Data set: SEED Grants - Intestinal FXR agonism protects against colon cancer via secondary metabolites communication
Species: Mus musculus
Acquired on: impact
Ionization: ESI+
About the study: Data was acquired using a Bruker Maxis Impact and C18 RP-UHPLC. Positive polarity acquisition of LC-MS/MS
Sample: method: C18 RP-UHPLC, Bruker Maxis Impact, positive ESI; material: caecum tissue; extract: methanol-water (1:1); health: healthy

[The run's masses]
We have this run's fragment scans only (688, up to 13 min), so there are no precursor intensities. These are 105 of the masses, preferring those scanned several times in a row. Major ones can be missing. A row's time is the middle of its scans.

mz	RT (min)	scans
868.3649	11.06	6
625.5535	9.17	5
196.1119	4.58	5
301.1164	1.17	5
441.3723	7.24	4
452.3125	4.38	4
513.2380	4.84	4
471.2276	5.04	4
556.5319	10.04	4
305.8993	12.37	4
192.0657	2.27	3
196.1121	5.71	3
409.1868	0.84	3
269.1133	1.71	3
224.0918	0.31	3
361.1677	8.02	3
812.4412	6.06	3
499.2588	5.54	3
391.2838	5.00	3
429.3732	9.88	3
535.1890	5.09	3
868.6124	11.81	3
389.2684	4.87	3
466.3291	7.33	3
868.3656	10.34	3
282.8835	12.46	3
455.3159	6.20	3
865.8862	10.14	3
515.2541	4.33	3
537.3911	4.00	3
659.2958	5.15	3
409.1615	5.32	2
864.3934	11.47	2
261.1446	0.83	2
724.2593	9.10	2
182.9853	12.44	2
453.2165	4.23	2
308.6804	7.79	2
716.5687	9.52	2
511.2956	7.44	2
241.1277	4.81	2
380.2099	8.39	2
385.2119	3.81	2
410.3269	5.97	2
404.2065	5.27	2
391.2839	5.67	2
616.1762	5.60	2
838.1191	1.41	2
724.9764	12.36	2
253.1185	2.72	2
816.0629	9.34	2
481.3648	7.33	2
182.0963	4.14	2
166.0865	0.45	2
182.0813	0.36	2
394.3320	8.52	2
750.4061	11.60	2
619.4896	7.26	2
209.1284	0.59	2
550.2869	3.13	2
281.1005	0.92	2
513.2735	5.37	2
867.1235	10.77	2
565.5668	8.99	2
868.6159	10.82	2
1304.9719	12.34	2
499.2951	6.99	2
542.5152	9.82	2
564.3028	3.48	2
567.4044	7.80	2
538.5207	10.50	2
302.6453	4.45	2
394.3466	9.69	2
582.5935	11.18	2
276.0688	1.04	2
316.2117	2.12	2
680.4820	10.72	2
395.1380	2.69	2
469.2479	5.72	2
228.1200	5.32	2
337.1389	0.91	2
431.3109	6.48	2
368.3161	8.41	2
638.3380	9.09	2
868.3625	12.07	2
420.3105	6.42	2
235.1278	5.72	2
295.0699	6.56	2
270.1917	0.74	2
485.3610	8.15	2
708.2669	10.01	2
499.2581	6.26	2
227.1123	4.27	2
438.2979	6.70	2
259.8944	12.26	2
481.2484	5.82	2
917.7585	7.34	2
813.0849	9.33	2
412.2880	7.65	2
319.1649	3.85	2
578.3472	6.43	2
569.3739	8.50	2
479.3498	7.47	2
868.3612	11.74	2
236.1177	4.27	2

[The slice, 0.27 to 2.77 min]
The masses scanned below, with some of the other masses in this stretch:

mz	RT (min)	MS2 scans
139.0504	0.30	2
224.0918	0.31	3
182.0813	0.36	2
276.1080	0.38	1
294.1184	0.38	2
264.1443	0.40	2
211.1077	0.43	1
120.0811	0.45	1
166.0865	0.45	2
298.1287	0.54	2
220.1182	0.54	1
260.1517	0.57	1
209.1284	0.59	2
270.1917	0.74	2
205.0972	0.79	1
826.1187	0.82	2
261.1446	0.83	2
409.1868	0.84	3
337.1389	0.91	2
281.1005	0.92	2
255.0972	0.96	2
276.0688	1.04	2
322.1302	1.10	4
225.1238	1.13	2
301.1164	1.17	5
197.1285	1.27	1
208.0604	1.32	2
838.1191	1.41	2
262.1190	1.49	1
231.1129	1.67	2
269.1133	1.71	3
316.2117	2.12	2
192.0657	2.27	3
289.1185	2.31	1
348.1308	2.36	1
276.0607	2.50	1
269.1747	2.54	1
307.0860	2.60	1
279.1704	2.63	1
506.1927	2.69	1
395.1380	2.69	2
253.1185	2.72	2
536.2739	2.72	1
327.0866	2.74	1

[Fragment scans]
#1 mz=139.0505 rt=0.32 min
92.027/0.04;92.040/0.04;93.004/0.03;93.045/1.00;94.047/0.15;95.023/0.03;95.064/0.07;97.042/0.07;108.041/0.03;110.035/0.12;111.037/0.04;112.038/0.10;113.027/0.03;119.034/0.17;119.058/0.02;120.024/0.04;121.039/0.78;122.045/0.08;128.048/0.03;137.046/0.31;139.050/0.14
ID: Peaks explained: 121.039 C6H5N2O+, 93.045 C5H5N2+. [M+H]+ of C6H6N2O2, probably Urocanic acid, O=C(O)C=Cc1cnc[nH]1. Confidence 0.83. Likely class: Azoles.
Candidates for C6H6N2O2 [M+H]+, with the chance of each:
- Urocanic acid, O=C(O)C=Cc1cnc[nH]1 0.83
- 2-(1H-pyrimidin-6-ylidene)acetic acid, O=C(O)C=C1C=CN=CN1 0.06
- none of these 0.11

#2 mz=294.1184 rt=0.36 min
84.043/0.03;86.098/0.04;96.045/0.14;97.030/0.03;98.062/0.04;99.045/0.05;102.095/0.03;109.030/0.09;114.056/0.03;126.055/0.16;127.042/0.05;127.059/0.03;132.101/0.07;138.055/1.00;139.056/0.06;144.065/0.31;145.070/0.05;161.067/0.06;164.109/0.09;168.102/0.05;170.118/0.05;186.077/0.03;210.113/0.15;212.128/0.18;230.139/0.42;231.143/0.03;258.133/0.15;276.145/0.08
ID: Assigned ions: 144.065 C6H10NO3+, 138.055 C7H8NO2+. [M+H]+ of C11H19NO8; probably N-Acetylmuramic Acid, CC(=O)NC1C(O)OC(CO)C(O)C1OC(C)C(=O)O or a near isomer. Confidence 0.71. Likely class: Organooxygen compounds.

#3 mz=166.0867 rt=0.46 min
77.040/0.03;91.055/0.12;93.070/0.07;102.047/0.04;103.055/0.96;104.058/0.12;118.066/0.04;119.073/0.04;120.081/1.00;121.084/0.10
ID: Peaks explained: 120.081 C8H10N+, 118.066 C8H8N+, 103.055 C8H7+, 93.070 C7H9+. Tentatively Phenylalanine, NC(Cc1ccccc1)C(=O)O (C9H11NO2, [M+H]+). Confidence 0.67.
Candidates for C9H11NO2 [M+H]+, with the chance of each:
- Phenylalanine, NC(Cc1ccccc1)C(=O)O 0.67
- none of these 0.33

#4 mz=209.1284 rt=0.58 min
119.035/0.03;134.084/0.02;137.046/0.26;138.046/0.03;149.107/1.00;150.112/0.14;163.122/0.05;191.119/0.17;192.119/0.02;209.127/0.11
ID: Fragments: 191.119 C11H15N2O+, 149.107 C9H13N2+. Best ion formula, uncertain: C11H17N2O2+. Confidence 0.76.

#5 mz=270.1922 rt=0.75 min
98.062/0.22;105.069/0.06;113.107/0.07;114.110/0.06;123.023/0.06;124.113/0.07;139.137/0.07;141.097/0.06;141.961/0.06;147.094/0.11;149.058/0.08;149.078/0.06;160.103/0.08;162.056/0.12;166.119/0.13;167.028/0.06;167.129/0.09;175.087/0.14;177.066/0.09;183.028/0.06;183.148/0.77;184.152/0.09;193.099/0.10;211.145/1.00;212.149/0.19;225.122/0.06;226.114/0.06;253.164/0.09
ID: Best ion formula, uncertain: C12H24N5O2+. Confidence 0.57.
Candidates for C12H23N5O2 [M+H]+, with the chance of each:
- cyclo(L-Leu-Arg), CC(C)CC1NC(=O)C(CCCNC(=N)N)NC1=O 0.40
- none of these 0.60

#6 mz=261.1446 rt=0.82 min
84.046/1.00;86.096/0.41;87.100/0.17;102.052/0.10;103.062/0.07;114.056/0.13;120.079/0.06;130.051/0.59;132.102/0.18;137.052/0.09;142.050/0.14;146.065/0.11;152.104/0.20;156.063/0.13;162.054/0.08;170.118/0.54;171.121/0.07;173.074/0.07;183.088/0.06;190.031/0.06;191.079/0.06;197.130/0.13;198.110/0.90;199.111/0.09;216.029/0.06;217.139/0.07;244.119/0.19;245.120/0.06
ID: Composition C11H21N2O5+; not identified further. This scan alone may not settle the call.

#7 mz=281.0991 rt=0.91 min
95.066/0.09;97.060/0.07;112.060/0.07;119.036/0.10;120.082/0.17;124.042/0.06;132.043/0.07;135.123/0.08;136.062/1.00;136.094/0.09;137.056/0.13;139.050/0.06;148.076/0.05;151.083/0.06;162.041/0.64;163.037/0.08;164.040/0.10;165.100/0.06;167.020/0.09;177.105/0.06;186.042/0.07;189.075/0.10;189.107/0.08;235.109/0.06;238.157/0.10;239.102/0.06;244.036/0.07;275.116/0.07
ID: Assigned ions: 167.020 C5H3N4O3+, 162.041 C6H4N5O+, 139.050 C6H7N2O2+, 137.056 C3H9N2O4+, 136.062 C5H6N5+. Best ion formula, uncertain: C10H13N6O4+. Confidence 0.56.
Candidates for C10H12N6O4 [M+H]+, with the chance of each:
- 3-hydroxy-2-(7H-purin-6-ylcarbamoylamino)butanoic acid, CC(O)C(NC(=O)Nc1ncnc2nc[nH]c12)C(=O)O 0.40
- none of these 0.60

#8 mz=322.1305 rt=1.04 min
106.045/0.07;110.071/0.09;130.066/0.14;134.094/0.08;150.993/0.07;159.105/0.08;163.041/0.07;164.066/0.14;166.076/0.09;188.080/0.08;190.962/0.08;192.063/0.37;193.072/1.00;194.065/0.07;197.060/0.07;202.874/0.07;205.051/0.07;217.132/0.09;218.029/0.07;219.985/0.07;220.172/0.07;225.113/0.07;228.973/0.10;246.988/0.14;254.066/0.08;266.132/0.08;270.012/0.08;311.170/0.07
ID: Assigned product ions: 254.066 C12H8N5O2+, 225.113 C13H13N4+, 197.060 C13H9O2+, 193.072 C8H9N4O2+, 130.066 C9H8N+, 110.071 C5H8N3+. [M+H]+ of C17H15N5O2, probably 11S-(-)-penilloid A, O=C1NC(Cc2c[nH]c3ccccc23)C(=O)NC1=Cc1cnc[nH]1. Confidence 0.81.
Candidates for C17H15N5O2 [M+H]+, with the chance of each:
- 11S-(-)-penilloid A, O=C1NC(Cc2c[nH]c3ccccc23)C(=O)NC1=Cc1cnc[nH]1 0.81
- none of these 0.19

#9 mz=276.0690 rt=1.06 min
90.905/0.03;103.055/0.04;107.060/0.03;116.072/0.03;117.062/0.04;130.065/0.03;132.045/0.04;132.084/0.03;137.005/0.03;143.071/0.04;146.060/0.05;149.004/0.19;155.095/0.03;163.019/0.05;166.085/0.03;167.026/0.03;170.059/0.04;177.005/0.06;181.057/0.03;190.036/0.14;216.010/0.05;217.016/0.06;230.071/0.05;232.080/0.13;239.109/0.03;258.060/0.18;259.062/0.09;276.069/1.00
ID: Composition C14H14NO3S+; not identified further. This scan alone may not settle the call.

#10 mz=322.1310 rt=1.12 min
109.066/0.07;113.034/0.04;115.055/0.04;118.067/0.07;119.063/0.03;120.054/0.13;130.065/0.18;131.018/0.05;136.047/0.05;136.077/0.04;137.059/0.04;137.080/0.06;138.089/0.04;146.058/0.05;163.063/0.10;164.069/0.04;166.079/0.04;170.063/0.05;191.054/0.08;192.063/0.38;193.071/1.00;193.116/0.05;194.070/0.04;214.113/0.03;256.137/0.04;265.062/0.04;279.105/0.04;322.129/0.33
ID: Assigned ions: 130.065 C9H8N+, 113.034 C4H5N2O2+. Best ion formula, uncertain: C17H16N5O2+.

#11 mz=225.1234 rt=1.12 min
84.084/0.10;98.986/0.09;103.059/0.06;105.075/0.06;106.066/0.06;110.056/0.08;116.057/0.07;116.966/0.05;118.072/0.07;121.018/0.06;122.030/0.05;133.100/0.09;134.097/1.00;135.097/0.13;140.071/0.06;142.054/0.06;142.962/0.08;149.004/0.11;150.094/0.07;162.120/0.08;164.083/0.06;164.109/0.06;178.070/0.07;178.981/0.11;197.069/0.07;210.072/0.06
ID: Fragments: 134.097 C9H12N+, 106.066 C7H8N+. Best ion formula, uncertain: C11H17N2O3+. Confidence 0.56.

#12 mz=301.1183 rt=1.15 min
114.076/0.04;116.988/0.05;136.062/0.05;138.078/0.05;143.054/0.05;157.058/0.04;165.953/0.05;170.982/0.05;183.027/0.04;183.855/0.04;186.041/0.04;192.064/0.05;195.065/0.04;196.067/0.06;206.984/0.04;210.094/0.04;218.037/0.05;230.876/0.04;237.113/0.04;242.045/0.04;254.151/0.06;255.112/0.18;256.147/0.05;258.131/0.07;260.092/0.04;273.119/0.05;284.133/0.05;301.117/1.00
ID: Fragment formulas: 260.092 C14H14NO4+, 255.112 C15H15N2O2+, 242.045 C13H8NO4+. Best ion formula, uncertain: C16H17N2O4+.

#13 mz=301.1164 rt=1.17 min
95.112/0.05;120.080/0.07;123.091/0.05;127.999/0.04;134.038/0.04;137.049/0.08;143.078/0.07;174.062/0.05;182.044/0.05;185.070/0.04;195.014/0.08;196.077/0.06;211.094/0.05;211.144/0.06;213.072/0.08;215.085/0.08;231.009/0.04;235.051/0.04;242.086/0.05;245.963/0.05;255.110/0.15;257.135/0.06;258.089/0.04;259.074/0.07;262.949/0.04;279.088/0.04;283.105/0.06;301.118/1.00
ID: Best ion formula, uncertain: C16H17N2O4+. This scan alone may not settle the call.

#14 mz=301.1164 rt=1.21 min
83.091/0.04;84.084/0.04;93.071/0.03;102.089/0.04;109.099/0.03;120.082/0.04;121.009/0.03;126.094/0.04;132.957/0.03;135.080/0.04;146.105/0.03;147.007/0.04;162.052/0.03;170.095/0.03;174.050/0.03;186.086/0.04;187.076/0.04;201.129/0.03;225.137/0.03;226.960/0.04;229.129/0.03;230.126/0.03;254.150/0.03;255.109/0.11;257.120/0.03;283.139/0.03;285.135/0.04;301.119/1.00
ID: Best ion formula, uncertain: C16H17N2O4+. This scan alone may not settle the call.

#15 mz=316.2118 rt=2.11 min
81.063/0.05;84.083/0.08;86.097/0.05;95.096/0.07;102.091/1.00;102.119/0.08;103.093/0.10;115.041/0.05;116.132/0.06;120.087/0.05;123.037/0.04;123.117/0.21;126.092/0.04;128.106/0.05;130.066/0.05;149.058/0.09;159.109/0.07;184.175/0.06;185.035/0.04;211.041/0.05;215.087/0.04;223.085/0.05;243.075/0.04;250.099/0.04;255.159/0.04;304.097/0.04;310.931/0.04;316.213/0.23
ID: Peaks explained: 130.066 C9H8N+, 123.117 C9H15+, 102.091 C5H12NO+, 86.097 C5H12N+. Best ion formula, uncertain: C16H30NO5+. Confidence 0.56.
Candidates for C16H29NO5 [M+H]+, with the chance of each:
- COC(=O)CCC(=O)OCCN1C(C)(C)CC(O)CC1(C)C 0.40
- none of these 0.60

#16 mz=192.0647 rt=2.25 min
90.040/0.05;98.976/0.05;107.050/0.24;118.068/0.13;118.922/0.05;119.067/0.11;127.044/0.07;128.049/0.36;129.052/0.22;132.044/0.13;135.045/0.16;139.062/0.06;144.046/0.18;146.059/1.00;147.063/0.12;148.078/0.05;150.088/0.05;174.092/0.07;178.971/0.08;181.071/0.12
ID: Composition C10H10NO3+; not identified further. This scan alone may not settle the call.

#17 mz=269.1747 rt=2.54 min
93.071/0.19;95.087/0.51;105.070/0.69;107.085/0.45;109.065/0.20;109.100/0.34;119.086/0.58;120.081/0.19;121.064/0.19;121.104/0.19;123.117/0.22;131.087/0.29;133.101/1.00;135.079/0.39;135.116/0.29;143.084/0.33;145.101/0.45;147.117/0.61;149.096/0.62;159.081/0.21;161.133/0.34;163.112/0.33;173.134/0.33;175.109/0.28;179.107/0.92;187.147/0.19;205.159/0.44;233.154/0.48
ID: Level 3: related to the [M+H]+ ion of artemisinin, CC1CCC2C(C)C(=O)OC3OC4(C)CCC1C32OO4, with +H2 -O (-13.9793 Da). Likely C15H24O4, observed as [M+H]+. The formula is firmer than the structure.

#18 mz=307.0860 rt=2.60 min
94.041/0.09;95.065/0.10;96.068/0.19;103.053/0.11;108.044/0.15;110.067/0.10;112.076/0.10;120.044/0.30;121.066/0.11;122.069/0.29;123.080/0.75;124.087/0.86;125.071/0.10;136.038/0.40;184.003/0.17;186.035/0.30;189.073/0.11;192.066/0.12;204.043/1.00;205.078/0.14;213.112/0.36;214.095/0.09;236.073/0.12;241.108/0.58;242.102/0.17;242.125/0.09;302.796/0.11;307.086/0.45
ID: Peaks explained: 124.087 C6H10N3+, 123.080 C8H11O+. Ion C13H15N4O3S+, likely [M+H]+ of C13H14N4O3S; structure open. Confidence 0.99.
Candidates for C13H14N4O3S [M+H]+, with the chance of each:
- Cc1cc(C)nc(NS(=O)(=O)c2ccc(NC=O)cc2)n1 0.45
- formylsulfamethin, Cc1cc(NS(=O)(=O)c2ccc(NC=O)cc2)nc(C)n1 0.05
- C=Nc1ccc(S(=O)(=O)Nc2nc(C)cc(C)n2)cc1O (in silico) 0.04
- none of these 0.46

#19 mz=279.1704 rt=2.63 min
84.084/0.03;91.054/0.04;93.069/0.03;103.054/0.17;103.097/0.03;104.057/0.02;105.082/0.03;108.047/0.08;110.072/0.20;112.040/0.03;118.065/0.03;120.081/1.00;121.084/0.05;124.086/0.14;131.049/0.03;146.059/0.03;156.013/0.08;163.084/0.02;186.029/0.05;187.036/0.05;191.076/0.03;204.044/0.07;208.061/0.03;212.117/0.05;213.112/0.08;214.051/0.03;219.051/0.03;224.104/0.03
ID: Peaks explained: 120.081 C8H10N+, 103.054 C8H7+, 91.054 C7H7+. Ion C15H23N2O3+, likely [M+H]+ of C15H22N2O3; structure open. Confidence 0.91. Likely class: Carboxylic acids and derivatives.

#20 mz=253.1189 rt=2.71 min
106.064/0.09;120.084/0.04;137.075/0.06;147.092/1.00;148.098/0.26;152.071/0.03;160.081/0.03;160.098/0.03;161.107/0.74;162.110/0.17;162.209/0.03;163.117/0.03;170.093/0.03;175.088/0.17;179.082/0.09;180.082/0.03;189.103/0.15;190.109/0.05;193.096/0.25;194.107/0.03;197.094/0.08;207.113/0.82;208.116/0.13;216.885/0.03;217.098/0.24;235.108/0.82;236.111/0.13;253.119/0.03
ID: Fragment formulas: 235.108 C12H15N2O3+, 147.092 C9H11N2+. Ion C12H17N2O4+, likely [M+H]+ of C12H16N2O4; structure open. Confidence 0.88. Likely class: Diazines.
Candidates for C12H16N2O4 [M+H]+, with the chance of each:
- 3-ethyl-2,5-pyrazinedipropanoic acid, CCc1nc(CCC(=O)O)cnc1CCC(=O)O 0.51
- Cc1nc(CCC(=O)O)c(C)nc1CCC(=O)O 0.07
- none of these 0.42

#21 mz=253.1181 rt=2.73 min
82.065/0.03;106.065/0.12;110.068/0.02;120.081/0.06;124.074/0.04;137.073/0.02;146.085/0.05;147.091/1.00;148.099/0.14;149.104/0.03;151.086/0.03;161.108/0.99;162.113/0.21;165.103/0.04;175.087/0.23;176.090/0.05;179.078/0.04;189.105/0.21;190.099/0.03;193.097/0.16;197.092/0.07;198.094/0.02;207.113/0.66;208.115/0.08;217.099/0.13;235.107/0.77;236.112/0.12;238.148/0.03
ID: Assigned ions: 235.107 C12H15N2O3+, 161.108 C10H13N2+, 147.091 C9H11N2+. Ion C12H17N2O4+, likely [M+H]+ of C12H16N2O4; structure open. Confidence 0.98. Likely class: Diazines.
Candidates for C12H16N2O4 [M+H]+, with the chance of each:
- 3-ethyl-2,5-pyrazinedipropanoic acid, CCc1nc(CCC(=O)O)cnc1CCC(=O)O 0.43
- Cc1nc(CCC(=O)O)c(C)nc1CCC(=O)O 0.11
- O=C(O)CCCc1cnc(CCCC(=O)O)cn1 (in silico) 0.03
- none of these 0.43

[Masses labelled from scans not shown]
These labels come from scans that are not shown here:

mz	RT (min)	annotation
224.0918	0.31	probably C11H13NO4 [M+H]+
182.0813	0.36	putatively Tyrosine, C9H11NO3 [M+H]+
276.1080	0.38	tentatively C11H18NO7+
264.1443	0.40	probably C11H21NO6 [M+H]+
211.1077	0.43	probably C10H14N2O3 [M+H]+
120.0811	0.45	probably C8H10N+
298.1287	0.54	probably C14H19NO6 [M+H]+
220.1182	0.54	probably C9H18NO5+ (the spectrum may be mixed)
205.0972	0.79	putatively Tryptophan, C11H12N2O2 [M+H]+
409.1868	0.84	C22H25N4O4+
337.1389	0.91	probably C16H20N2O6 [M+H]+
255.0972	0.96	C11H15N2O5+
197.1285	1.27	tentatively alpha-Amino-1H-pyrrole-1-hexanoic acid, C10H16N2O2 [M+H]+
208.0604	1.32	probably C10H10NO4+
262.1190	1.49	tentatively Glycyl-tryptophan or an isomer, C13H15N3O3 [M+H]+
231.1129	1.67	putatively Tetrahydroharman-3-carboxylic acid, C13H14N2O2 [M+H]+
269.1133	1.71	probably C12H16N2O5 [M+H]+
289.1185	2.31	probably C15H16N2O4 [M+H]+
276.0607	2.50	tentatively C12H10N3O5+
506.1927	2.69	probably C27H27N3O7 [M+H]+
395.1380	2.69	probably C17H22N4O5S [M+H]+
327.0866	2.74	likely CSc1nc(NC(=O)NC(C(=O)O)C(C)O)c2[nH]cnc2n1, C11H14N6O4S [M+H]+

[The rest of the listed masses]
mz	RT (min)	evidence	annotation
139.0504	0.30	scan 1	likely Urocanic acid, C6H6N2O2 [M+H]+
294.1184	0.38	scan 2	likely N-Acetylmuramic Acid or an isomer, C11H19NO8 [M+H]+
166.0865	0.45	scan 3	tentatively Phenylalanine, C9H11NO2 [M+H]+
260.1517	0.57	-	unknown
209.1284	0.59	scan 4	tentatively C11H17N2O2+
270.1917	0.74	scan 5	tentatively C12H24N5O2+
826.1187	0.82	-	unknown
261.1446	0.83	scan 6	probably C11H21N2O5+
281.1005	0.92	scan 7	tentatively C10H13N6O4+
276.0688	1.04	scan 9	probably C14H14NO3S+
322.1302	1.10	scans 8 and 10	likely 11S-(-)-penilloid A, C17H15N5O2 [M+H]+
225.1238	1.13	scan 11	tentatively C11H17N2O3+
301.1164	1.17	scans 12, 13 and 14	tentatively C16H17N2O4+
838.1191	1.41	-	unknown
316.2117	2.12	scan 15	tentatively C16H30NO5+
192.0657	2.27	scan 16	probably C10H10NO3+
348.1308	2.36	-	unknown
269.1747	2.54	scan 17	probably C15H24O4 [M+H]+
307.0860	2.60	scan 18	probably C13H14N4O3S [M+H]+
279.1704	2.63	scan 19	probably C15H22N2O3 [M+H]+
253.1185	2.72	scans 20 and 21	probably C12H16N2O4 [M+H]+
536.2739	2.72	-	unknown